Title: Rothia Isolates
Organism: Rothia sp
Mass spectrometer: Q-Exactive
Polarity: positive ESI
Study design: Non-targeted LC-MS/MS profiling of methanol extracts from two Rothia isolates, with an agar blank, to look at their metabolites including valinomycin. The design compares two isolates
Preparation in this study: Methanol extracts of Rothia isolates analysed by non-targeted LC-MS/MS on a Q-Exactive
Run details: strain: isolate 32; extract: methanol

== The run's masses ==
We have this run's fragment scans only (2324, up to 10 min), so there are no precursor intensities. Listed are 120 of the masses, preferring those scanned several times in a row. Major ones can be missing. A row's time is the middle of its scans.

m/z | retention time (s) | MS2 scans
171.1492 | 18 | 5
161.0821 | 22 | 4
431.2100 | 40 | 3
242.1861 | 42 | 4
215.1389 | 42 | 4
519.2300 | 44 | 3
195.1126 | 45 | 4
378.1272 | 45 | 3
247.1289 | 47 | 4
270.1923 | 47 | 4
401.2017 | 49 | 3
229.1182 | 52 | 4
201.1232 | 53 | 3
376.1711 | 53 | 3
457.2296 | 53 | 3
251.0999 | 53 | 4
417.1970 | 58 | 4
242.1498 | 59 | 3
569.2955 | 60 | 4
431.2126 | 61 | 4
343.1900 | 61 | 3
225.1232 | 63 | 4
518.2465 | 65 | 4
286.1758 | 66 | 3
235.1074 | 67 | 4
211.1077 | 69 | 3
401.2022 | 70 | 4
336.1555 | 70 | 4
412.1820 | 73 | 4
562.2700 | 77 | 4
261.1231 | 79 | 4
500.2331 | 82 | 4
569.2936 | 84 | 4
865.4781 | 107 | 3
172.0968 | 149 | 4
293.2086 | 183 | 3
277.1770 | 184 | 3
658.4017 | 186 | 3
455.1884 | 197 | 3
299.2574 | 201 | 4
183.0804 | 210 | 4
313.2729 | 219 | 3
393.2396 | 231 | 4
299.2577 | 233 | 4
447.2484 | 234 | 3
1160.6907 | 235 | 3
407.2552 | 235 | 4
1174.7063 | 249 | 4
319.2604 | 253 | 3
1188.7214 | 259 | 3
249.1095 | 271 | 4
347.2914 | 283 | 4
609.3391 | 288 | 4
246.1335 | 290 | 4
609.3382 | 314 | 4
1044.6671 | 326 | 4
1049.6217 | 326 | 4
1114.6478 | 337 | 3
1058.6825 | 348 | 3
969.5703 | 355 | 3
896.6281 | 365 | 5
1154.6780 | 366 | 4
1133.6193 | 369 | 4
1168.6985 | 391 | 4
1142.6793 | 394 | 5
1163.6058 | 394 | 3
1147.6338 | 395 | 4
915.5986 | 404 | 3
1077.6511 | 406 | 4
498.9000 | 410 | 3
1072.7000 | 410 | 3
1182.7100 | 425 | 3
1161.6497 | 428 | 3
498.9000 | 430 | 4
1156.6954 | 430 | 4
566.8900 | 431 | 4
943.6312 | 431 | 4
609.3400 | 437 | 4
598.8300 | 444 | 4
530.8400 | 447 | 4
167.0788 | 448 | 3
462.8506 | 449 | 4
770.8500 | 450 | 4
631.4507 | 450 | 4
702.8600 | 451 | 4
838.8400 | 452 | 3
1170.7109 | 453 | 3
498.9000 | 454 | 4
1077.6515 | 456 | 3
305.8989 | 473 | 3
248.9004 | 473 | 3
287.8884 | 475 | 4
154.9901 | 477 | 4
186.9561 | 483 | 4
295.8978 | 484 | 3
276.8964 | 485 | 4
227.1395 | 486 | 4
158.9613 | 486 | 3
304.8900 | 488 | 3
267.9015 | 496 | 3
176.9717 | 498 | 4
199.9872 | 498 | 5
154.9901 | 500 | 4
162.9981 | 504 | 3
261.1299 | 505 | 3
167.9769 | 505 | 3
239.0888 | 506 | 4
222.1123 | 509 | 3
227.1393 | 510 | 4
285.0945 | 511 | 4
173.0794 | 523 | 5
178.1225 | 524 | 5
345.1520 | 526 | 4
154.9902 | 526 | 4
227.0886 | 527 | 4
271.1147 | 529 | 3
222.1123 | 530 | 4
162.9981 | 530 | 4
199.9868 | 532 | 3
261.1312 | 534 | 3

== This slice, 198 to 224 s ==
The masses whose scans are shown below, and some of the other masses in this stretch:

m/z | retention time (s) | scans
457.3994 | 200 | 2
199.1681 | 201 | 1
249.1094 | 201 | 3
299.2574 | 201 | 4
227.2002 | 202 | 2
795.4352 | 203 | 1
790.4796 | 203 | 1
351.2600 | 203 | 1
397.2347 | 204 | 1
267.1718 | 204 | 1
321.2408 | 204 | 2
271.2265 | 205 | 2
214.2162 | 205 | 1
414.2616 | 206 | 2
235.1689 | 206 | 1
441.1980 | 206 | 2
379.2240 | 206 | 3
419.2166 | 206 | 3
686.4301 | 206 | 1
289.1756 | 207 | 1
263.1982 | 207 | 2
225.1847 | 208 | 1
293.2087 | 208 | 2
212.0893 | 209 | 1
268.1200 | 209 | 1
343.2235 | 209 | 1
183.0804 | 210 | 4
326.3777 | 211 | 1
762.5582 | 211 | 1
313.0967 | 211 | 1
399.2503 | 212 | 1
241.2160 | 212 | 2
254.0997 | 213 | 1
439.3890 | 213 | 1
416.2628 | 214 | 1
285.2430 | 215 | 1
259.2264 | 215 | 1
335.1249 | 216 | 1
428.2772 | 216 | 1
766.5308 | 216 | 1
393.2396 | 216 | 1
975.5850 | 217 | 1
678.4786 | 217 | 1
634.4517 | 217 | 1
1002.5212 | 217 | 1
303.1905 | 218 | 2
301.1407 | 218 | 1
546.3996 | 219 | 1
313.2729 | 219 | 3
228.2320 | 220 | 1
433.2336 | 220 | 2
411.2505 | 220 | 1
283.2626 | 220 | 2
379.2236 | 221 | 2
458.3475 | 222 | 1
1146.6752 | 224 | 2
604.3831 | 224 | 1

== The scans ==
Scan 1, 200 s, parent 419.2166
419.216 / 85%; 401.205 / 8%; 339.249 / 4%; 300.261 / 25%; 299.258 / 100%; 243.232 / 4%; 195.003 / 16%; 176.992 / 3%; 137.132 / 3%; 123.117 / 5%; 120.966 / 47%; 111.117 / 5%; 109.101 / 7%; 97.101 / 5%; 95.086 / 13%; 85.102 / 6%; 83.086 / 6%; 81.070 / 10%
Composition C18H37NaO7P+; not identified further.

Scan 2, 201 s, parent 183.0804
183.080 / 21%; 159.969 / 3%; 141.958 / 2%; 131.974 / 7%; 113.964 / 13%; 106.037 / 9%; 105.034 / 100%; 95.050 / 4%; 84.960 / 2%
[M+H]+ of C13H10O: Benzophenone, O=C(c1ccccc1)c1ccccc1.
Annotated peaks: 183.080: C13H11O+ precursor; 105.034: C7H5O+ benzoyl
Ranked candidates for C13H10O [M+H]+: Benzophenone, O=C(c1ccccc1)c1ccccc1 0.95; not listed 0.05

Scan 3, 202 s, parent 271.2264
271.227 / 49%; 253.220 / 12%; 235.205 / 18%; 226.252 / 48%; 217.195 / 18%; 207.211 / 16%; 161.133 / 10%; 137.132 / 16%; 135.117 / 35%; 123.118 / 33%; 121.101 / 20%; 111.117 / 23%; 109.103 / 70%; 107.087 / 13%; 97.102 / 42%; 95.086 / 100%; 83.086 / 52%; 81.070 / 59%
C16H31O3+; most likely C16H30O3 as [M+H]+. No structure assigned.
Annotated peaks: 271.227: C16H31O3+ precursor; 235.205: C16H27O+ (loss of 2 H2O); 217.195: C16H25+ (loss of 3 H2O); 207.211: C15H27+ (loss of CH2O2 + H2O); 137.132: C10H17+; 135.117: C10H15+; 121.101: C9H13+; 111.117: C8H15+; 97.102: C7H13+; 95.086: C7H11+; 83.086: C6H11+; 81.070: C6H9+

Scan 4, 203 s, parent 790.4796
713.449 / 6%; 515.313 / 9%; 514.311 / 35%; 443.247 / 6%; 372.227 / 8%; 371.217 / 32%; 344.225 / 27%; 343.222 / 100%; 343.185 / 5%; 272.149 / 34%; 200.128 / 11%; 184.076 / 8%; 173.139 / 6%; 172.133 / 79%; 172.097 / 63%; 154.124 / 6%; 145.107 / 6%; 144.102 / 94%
Small ions: 172.133 C9H18NO2+, 172.097 C8H14NO3+, 144.102 C7H14NO2+. Formula: undetermined. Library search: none.

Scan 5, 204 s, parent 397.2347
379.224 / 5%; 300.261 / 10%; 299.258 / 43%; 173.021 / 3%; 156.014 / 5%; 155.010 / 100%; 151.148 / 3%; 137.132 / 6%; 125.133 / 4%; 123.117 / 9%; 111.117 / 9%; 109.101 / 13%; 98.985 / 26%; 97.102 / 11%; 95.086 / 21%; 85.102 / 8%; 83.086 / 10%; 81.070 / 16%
Likely the lipid LPA 15:0 (C18H37O7P, [M+H]+).
Annotated peaks: 379.224: C18H36O6P+ (loss of H2O); 299.258: C18H35O3+ (loss of H3PO4); 155.010: C3H8O5P+; 137.132: C10H17+; 125.133: C9H17+; 123.117: C9H15+; 111.117: C8H15+; 109.101: C8H13+; 98.985: H4O4P+; 97.102: C7H13+; 95.086: C7H11+; 85.102: C6H13+; 83.086: C6H11+; 81.070: C6H9+

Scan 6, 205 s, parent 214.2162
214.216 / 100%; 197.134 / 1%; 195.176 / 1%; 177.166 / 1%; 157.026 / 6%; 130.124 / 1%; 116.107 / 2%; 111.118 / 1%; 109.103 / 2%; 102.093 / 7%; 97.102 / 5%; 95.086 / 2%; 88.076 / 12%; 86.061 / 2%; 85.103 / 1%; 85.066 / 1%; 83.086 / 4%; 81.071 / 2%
C13H28NO+; most likely C13H27NO as [M+H]+. No structure assigned.
Annotated peaks: 214.216: C13H28NO+ precursor; 116.107: C6H14NO+ (loss of C7H14); 111.118: C8H15+; 97.102: C7H13+; 95.086: C7H11+; 88.076: C4H10NO+; 83.086: C6H11+
Ranked candidates for C13H27NO [M+H]+: Tridecanamide, CCCCCCCCCCCCC(N)=O 0.34; N-methyldodecanamide, CCCCCCCCCCCC(=O)NC 0.03; not listed 0.63

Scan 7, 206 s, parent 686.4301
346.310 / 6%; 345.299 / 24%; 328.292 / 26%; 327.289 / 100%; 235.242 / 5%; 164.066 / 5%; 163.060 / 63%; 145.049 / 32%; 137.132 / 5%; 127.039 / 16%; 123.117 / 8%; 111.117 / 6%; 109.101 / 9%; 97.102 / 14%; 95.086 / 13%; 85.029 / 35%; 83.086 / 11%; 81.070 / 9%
Ion formula probably C32H64NO14+.
Annotated peaks: 346.310: C23H40NO+; 345.299: C20H41O4+; 327.289: C20H39O3+; 235.242: C17H31+; 163.060: C6H11O5+; 145.049: C6H9O4+; 137.132: C10H17+; 127.039: C6H7O3+; 123.117: C9H15+; 111.117: C8H15+; 109.101: C8H13+; 97.102: C7H13+; 95.086: C7H11+; 85.029: C4H5O2+; 83.086: C6H11+; 81.070: C6H9+

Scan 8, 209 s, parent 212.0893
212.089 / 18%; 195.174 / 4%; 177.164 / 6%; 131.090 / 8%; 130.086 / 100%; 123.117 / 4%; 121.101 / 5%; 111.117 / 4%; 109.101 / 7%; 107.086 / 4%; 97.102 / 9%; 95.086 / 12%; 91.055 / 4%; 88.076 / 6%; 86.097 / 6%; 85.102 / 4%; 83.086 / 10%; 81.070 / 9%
C8H15NNaO4+; most likely C8H15NO4 as [M+Na]+. No structure assigned. Likely class: Carboxylic acids and derivatives.
Annotated peaks: 212.089: C8H15NNaO4+ precursor; 130.086: C6H12NO2+ (loss of C2H3NaO2); 109.101: C8H13+; 97.102: C7H13+; 95.086: C7H11+; 91.055: C7H7+; 88.076: C4H10NO+; 86.097: C5H12N+; 83.086: C6H11+; 81.070: C6H9+
Ranked candidates for C8H15NO4 [M+Na]+: CC(=O)OCCN(CCO)C(C)=O (in silico) 0.15; not listed 0.85

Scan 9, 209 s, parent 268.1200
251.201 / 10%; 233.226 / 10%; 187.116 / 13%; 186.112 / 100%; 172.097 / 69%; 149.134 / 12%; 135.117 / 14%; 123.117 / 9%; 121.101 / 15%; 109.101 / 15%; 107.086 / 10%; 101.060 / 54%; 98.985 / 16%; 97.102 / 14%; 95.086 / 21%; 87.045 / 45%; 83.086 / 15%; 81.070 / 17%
Small ions: 135.117 C10H15+, 123.117 C9H15+, 121.101 C9H13+, 109.101 C8H13+, 107.086 C8H11+, 101.060 C5H9O2+, 97.102 C7H13+, 95.086 C7H11+, 87.045 C4H7O2+, 83.086 C6H11+, 81.070 C6H9+. Formula: undetermined. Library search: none.

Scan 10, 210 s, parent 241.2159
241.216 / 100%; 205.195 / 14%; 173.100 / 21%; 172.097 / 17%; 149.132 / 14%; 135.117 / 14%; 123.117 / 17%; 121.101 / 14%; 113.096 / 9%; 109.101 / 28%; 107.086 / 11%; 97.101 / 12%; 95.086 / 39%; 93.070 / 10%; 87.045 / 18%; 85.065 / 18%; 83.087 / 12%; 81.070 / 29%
Composition C15H29O2+; not identified further.
Annotated peaks: 241.216: C15H29O2+ precursor; 205.195: C15H25+ (loss of 2 H2O); 123.117: C9H15+; 121.101: C9H13+; 113.096: C7H13O+; 109.101: C8H13+; 107.086: C8H11+; 97.101: C7H13+; 95.086: C7H11+; 93.070: C7H9+; 87.045: C4H7O2+; 85.065: C5H9O+; 81.070: C6H9+

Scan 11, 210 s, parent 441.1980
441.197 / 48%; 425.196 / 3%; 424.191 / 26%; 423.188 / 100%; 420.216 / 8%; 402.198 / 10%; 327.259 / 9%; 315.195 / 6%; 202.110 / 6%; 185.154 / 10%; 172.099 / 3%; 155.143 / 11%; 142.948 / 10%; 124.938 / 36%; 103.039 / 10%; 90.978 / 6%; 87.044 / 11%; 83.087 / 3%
Elutes with scan 5, and together they fit one molecule, C18H37O7P, as [M+H]+ there and [M+2Na-H]+ here. Without that clue: Precursor loses H2O to 423.188. Small ions: 155.143 C10H19O+, 103.039 C4H7O3+, 87.044 C4H7O2+. Formula: undetermined. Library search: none.

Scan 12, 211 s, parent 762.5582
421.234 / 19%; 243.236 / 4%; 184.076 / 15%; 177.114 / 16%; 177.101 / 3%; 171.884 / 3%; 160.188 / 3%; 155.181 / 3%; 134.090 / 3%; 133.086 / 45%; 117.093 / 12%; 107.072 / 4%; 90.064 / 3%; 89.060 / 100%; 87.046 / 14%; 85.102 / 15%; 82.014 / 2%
Small ions: 133.086 C6H13O3+, 89.060 C4H9O2+. Possible markers: 133.086 (polyethylene glycol unit), 89.060 (polyethylene glycol unit). Formula: undetermined. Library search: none.

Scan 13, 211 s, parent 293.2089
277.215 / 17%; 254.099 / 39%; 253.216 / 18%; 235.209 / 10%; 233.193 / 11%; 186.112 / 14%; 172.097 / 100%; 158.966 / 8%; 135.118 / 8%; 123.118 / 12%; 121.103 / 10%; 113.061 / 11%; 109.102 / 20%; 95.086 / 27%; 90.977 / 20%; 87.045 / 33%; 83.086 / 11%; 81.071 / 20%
Appears at about the same time as scan 3, and together they fit one molecule, C16H30O3, as [M+H]+ there and [M+Na]+ here. From this scan alone: Small ions: 109.102 C8H13+, 95.086 C7H11+, 87.045 C4H7O2+, 83.086 C6H11+. Formula: undetermined. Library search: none.

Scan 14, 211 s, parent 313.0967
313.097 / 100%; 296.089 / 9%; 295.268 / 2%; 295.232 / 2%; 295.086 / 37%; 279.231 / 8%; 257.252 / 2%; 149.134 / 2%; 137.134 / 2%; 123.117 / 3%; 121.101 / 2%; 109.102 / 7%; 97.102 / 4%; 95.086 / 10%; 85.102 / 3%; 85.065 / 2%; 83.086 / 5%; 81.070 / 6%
Ion formula probably C20H13N2O2+.

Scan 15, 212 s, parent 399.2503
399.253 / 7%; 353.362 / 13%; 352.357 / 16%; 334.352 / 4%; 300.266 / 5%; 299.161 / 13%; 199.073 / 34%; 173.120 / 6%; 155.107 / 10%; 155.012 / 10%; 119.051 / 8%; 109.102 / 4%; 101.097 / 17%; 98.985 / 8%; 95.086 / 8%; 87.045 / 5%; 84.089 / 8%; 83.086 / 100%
Ion formula probably C18H40O7P+. Another ion of the same compound would help confirm this.
Annotated peaks: 399.253: C18H40O7P+ precursor; 299.161: C12H28O6P+; 199.073: C6H16O5P+; 155.107: C9H15O2+; 101.097: C6H13O+; 98.985: H4O4P+; 95.086: C7H11+; 83.086: C6H11+

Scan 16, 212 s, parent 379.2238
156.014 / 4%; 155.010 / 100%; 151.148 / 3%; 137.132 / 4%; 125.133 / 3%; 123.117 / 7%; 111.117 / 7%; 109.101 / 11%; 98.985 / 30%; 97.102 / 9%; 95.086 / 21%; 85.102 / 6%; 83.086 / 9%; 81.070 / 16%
Appears at about the same time as scan 5, and the two masses fit one molecule, C18H37O7P, as [M+H]+ there and [M+H-H2O]+ here. That would make the ion C18H36O6P+.
Annotated peaks: 155.010: C3H8O5P+; 137.132: C10H17+; 123.117: C9H15+; 111.117: C8H15+; 109.101: C8H13+; 98.985: H4O4P+; 97.102: C7H13+; 95.086: C7H11+; 85.102: C6H13+; 83.086: C6H11+; 81.070: C6H9+

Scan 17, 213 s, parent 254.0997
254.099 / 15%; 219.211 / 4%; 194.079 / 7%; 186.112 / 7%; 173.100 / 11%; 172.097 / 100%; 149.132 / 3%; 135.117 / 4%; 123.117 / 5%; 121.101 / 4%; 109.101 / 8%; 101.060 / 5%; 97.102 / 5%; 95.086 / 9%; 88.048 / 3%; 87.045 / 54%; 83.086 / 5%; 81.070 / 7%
[M+Na]+ of C10H17NO5; best candidate, uncertain: 2-[acetyl(2-acetyloxyethyl)amino]ethyl acetate, CC(=O)OCCN(CCOC(C)=O)C(C)=O.
Annotated peaks: 254.099: C10H17NNaO5+ precursor; 194.079: C8H13NNaO3+ (loss of C2H4O2); 186.112: C9H16NO3+ (loss of CHNaO2); 172.097: C8H14NO3+ (loss of C2H3NaO2); 123.117: C9H15+; 121.101: C9H13+; 109.101: C8H13+; 101.060: C5H9O2+; 97.102: C7H13+; 95.086: C7H11+; 87.045: C4H7O2+; 83.086: C6H11+; 81.070: C6H9+
Ranked candidates for C10H17NO5 [M+Na]+: 2-[acetyl(2-acetyloxyethyl)amino]ethyl acetate, CC(=O)OCCN(CCOC(C)=O)C(C)=O 0.61; not listed 0.39

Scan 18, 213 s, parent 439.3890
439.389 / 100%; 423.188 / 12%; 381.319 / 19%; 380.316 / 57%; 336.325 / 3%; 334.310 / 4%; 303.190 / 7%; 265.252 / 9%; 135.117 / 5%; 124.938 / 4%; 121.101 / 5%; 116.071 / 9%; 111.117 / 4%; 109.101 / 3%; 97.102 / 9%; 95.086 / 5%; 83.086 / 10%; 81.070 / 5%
Composition C26H51N2O3+; not identified further.
Annotated peaks: 439.389: C26H51N2O3+ precursor; 380.316: C23H42NO3+ (loss of C3H9N); 336.325: C22H42NO+; 334.310: C22H40NO+; 265.252: C18H33O+; 135.117: C10H15+; 121.101: C9H13+; 116.071: C5H10NO2+; 111.117: C8H15+; 109.101: C8H13+; 97.102: C7H13+; 95.086: C7H11+; 83.086: C6H11+; 81.070: C6H9+

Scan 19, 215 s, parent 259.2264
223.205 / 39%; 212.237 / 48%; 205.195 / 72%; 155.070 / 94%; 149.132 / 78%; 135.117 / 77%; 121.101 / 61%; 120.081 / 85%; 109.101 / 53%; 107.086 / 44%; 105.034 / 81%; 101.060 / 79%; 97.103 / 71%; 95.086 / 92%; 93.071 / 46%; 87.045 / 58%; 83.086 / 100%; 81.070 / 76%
Precursor loses 2 H2O to 223.205, 3 H2O to 205.195. Small ions: 101.060 C5H9O2+, 87.045 C4H7O2+, 83.086 C6H11+. Formula: undetermined. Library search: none.

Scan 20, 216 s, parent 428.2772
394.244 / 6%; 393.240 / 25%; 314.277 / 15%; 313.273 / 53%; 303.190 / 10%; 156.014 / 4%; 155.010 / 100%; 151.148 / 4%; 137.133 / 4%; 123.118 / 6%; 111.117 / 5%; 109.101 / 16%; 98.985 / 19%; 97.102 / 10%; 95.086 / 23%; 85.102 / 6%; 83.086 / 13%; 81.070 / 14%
Likely the lipid LPA 16:0 (C19H39O7P, [M+NH4]+).
Annotated peaks: 393.240: C19H38O6P+ (loss of H2O + NH3); 155.010: C3H8O5P+; 111.117: C8H15+; 109.101: C8H13+; 98.985: H4O4P+; 97.102: C7H13+; 95.086: C7H11+; 85.102: C6H13+; 83.086: C6H11+; 81.070: C6H9+

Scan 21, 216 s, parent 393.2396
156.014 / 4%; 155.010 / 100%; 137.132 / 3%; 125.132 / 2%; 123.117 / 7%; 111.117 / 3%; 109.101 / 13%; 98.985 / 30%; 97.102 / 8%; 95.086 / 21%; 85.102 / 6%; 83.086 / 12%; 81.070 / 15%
Comes out with scan 20, and together they fit one molecule, C19H39O7P, as [M+NH4]+ there and [M+H-H2O]+ here. So this ion is probably C19H38O6P+.
Annotated peaks: 155.010: C3H8O5P+; 123.117: C9H15+; 109.101: C8H13+; 98.985: H4O4P+; 97.102: C7H13+; 95.086: C7H11+; 85.102: C6H13+; 83.086: C6H11+; 81.070: C6H9+

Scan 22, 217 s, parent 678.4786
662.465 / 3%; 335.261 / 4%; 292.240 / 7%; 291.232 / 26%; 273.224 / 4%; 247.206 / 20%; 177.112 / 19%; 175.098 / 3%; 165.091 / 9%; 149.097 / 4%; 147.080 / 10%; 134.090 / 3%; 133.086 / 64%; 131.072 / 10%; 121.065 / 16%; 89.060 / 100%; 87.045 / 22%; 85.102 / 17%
Tentatively CCCCCCCCCc1ccc(OCCOCCOCCOCCOCCOCCOCCOCCOCCOCCO)cc1 or a related isomer (C35H64O11, [M+NH4]+). Likely class: Phenol ethers.
Annotated peaks: 291.232: C19H31O2+; 247.206: C17H27O+; 177.112: C8H17O4+; 165.091: C10H13O2+; 147.080: C10H11O+; 133.086: C6H13O3+; 121.065: C8H9O+; 89.060: C4H9O2+; 87.045: C4H7O2+; 85.102: C6H13+
Ranked candidates for C35H64O11 [M+NH4]+: CCCCCCCCCc1ccc(OCCOCCOCCOCCOCCOCCOCCOCCOCCOCCO)cc1 0.18; CCCCCCC(C)(C)c1ccc(OCCOCCOCCOCCOCCOCCOCCOCCOCCOCCO)cc1 0.14; CC(C)CC(C)CC(C)c1ccc(OCCOCCOCCOCCOCCOCCOCCOCCOCCOCCO)cc1 0.06; not listed 0.62

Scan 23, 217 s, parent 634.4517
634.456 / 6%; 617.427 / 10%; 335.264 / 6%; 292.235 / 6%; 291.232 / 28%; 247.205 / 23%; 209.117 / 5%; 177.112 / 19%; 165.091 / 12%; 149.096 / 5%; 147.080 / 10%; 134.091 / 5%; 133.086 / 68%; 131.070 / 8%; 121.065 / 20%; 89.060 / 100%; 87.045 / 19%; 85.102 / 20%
Level 2: Nonoxynol-9 | C33H60O10 | [M+NH4]+ | CCCCCCCCCc1ccc(OCCOCCOCCOCCOCCOCCOCCOCCOCCO)cc1.
Annotated peaks: 634.456: C33H64NO10+ precursor; 617.427: C33H61O10+ (loss of NH3); 291.232: C19H31O2+; 247.205: C17H27O+; 209.117: C12H17O3+; 177.112: C8H17O4+; 165.091: C10H13O2+; 149.096: C10H13O+; 147.080: C10H11O+; 133.086: C6H13O3+; 131.070: C6H11O3+; 121.065: C8H9O+; 89.060: C4H9O2+; 87.045: C4H7O2+; 85.102: C6H13+

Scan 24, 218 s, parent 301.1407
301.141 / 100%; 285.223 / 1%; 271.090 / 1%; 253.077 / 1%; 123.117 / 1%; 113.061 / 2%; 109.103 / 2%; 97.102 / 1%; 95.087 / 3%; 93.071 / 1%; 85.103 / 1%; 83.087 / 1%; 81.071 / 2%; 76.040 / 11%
Composition C11H26O7P+; not identified further. Possibly formed in the source.

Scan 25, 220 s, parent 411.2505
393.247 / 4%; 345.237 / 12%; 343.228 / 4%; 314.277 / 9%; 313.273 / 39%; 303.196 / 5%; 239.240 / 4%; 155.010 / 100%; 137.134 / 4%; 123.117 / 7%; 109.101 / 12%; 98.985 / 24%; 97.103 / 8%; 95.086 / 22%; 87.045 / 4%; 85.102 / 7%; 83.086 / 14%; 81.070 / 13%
Comes out with scan 20, and the two masses fit one molecule, C19H39O7P, as [M+NH4]+ there and [M+H]+ here. Likely the lipid LPA 16:0 (C19H39O7P, [M+H]+).
Annotated peaks: 313.273: C19H37O3+ (loss of H3PO4); 303.196: C19H27O3+; 155.010: C3H8O5P+; 123.117: C9H15+; 109.101: C8H13+; 98.985: H4O4P+; 95.086: C7H11+; 85.102: C6H13+; 83.086: C6H11+; 81.070: C6H9+

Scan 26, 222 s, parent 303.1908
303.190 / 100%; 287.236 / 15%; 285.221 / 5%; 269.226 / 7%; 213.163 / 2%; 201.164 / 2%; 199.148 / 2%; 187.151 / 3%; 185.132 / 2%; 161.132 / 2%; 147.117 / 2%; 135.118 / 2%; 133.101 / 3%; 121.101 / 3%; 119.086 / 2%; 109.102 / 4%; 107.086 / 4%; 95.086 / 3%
Small ions: 161.132 C12H17+, 147.117 C11H15+, 133.101 C10H13+, 121.101 C9H13+, 119.086 C9H11+, 109.102 C8H13+, 107.086 C8H11+, 95.086 C7H11+. Formula: undetermined. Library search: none.

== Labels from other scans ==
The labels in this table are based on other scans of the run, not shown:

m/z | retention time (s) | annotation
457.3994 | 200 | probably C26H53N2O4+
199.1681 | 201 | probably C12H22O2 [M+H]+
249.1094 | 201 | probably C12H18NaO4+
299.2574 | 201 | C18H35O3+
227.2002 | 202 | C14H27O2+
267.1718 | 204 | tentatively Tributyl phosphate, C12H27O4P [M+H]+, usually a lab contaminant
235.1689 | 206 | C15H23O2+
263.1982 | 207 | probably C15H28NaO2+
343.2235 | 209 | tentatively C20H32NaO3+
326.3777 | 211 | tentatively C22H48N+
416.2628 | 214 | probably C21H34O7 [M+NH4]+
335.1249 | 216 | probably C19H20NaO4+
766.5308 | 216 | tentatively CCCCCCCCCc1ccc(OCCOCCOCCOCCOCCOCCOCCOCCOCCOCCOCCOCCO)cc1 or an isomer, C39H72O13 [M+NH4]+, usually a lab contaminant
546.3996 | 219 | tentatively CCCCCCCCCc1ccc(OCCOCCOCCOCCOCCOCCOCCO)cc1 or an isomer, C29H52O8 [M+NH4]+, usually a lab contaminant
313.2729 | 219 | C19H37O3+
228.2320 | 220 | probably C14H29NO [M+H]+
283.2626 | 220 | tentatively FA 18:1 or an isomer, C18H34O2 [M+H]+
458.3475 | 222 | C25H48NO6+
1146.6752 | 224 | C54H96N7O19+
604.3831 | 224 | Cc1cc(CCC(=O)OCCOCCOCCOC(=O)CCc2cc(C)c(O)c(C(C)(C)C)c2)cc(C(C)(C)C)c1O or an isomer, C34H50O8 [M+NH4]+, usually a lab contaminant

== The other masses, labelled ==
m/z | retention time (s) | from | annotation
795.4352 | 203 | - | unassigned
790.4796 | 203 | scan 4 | unassigned
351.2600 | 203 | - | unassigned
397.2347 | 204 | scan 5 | likely LPA 15:0, C18H37O7P [M+H]+
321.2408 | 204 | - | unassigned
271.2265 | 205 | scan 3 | probably C16H30O3 [M+H]+
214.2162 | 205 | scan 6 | probably C13H27NO [M+H]+
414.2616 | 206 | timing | probably [M+NH4]+ of the molecule that gives 397.2347 (likely LPA 15:0)
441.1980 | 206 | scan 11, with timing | probably [M+2Na-H]+ of the molecule that gives 397.2347 (likely LPA 15:0)
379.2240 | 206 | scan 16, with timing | probably [M+H-H2O]+ of the molecule that gives 397.2347 (likely LPA 15:0)
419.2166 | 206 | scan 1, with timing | probably [M+Na]+ of the molecule that gives 397.2347 (likely LPA 15:0)
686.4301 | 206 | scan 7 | tentatively C32H64NO14+
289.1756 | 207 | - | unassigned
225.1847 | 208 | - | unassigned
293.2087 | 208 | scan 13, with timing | probably [M+Na]+ of the molecule that gives 271.2265 (C16H30O3)
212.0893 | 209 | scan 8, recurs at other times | probably C8H15NO4 [M+Na]+ (perhaps background, or a peak's tail)
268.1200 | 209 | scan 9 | unassigned
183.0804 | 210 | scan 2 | Benzophenone, C13H10O [M+H]+, usually a lab contaminant
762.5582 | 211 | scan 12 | unassigned
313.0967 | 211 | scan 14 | tentatively C20H13N2O2+
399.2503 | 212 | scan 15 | tentatively C18H40O7P+
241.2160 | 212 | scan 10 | C15H29O2+
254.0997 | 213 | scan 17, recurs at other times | tentatively 2-[acetyl(2-acetyloxyethyl)amino]ethyl acetate, C10H17NO5 [M+Na]+, usually a lab contaminant (perhaps background, or a peak's tail)
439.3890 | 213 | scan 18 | C26H51N2O3+
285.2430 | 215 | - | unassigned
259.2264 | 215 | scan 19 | unassigned
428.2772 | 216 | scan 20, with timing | probably [M+NH4]+ of the molecule that gives 411.2505 (likely LPA 16:0)
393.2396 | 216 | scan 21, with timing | probably [M+H-H2O]+ of the molecule that gives 411.2505 (likely LPA 16:0)
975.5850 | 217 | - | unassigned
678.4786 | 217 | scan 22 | tentatively CCCCCCCCCc1ccc(OCCOCCOCCOCCOCCOCCOCCOCCOCCOCCO)cc1 or an isomer, C35H64O11 [M+NH4]+, usually a lab contaminant
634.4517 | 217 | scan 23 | putatively Nonoxynol-9, C33H60O10 [M+NH4]+, usually a lab contaminant
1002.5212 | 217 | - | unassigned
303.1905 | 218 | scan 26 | unassigned
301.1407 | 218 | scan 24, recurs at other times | probably C11H26O7P+ (perhaps background, or a peak's tail)
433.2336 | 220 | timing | probably [M+Na]+ of the molecule that gives 411.2505 (likely LPA 16:0)
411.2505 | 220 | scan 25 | likely LPA 16:0, C19H39O7P [M+H]+
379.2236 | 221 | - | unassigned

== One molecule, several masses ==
- At 204 s, 5 masses probably come from one molecule, likely LPA 15:0 (C18H37O7P): 397.2347 [M+H]+, 419.2166 [M+Na]+, 414.2616 [M+NH4]+, 379.2240 [M+H-H2O]+ and 441.1980 [M+2Na-H]+.
- At 205 s, 2 masses probably come from one molecule, C16H30O3: 271.2265 [M+H]+ and 293.2087 [M+Na]+.
- At 220 s, 4 masses probably come from one molecule, likely LPA 16:0 (C19H39O7P): 411.2505 [M+H]+, 433.2336 [M+Na]+, 428.2772 [M+NH4]+ and 393.2396 [M+H-H2O]+.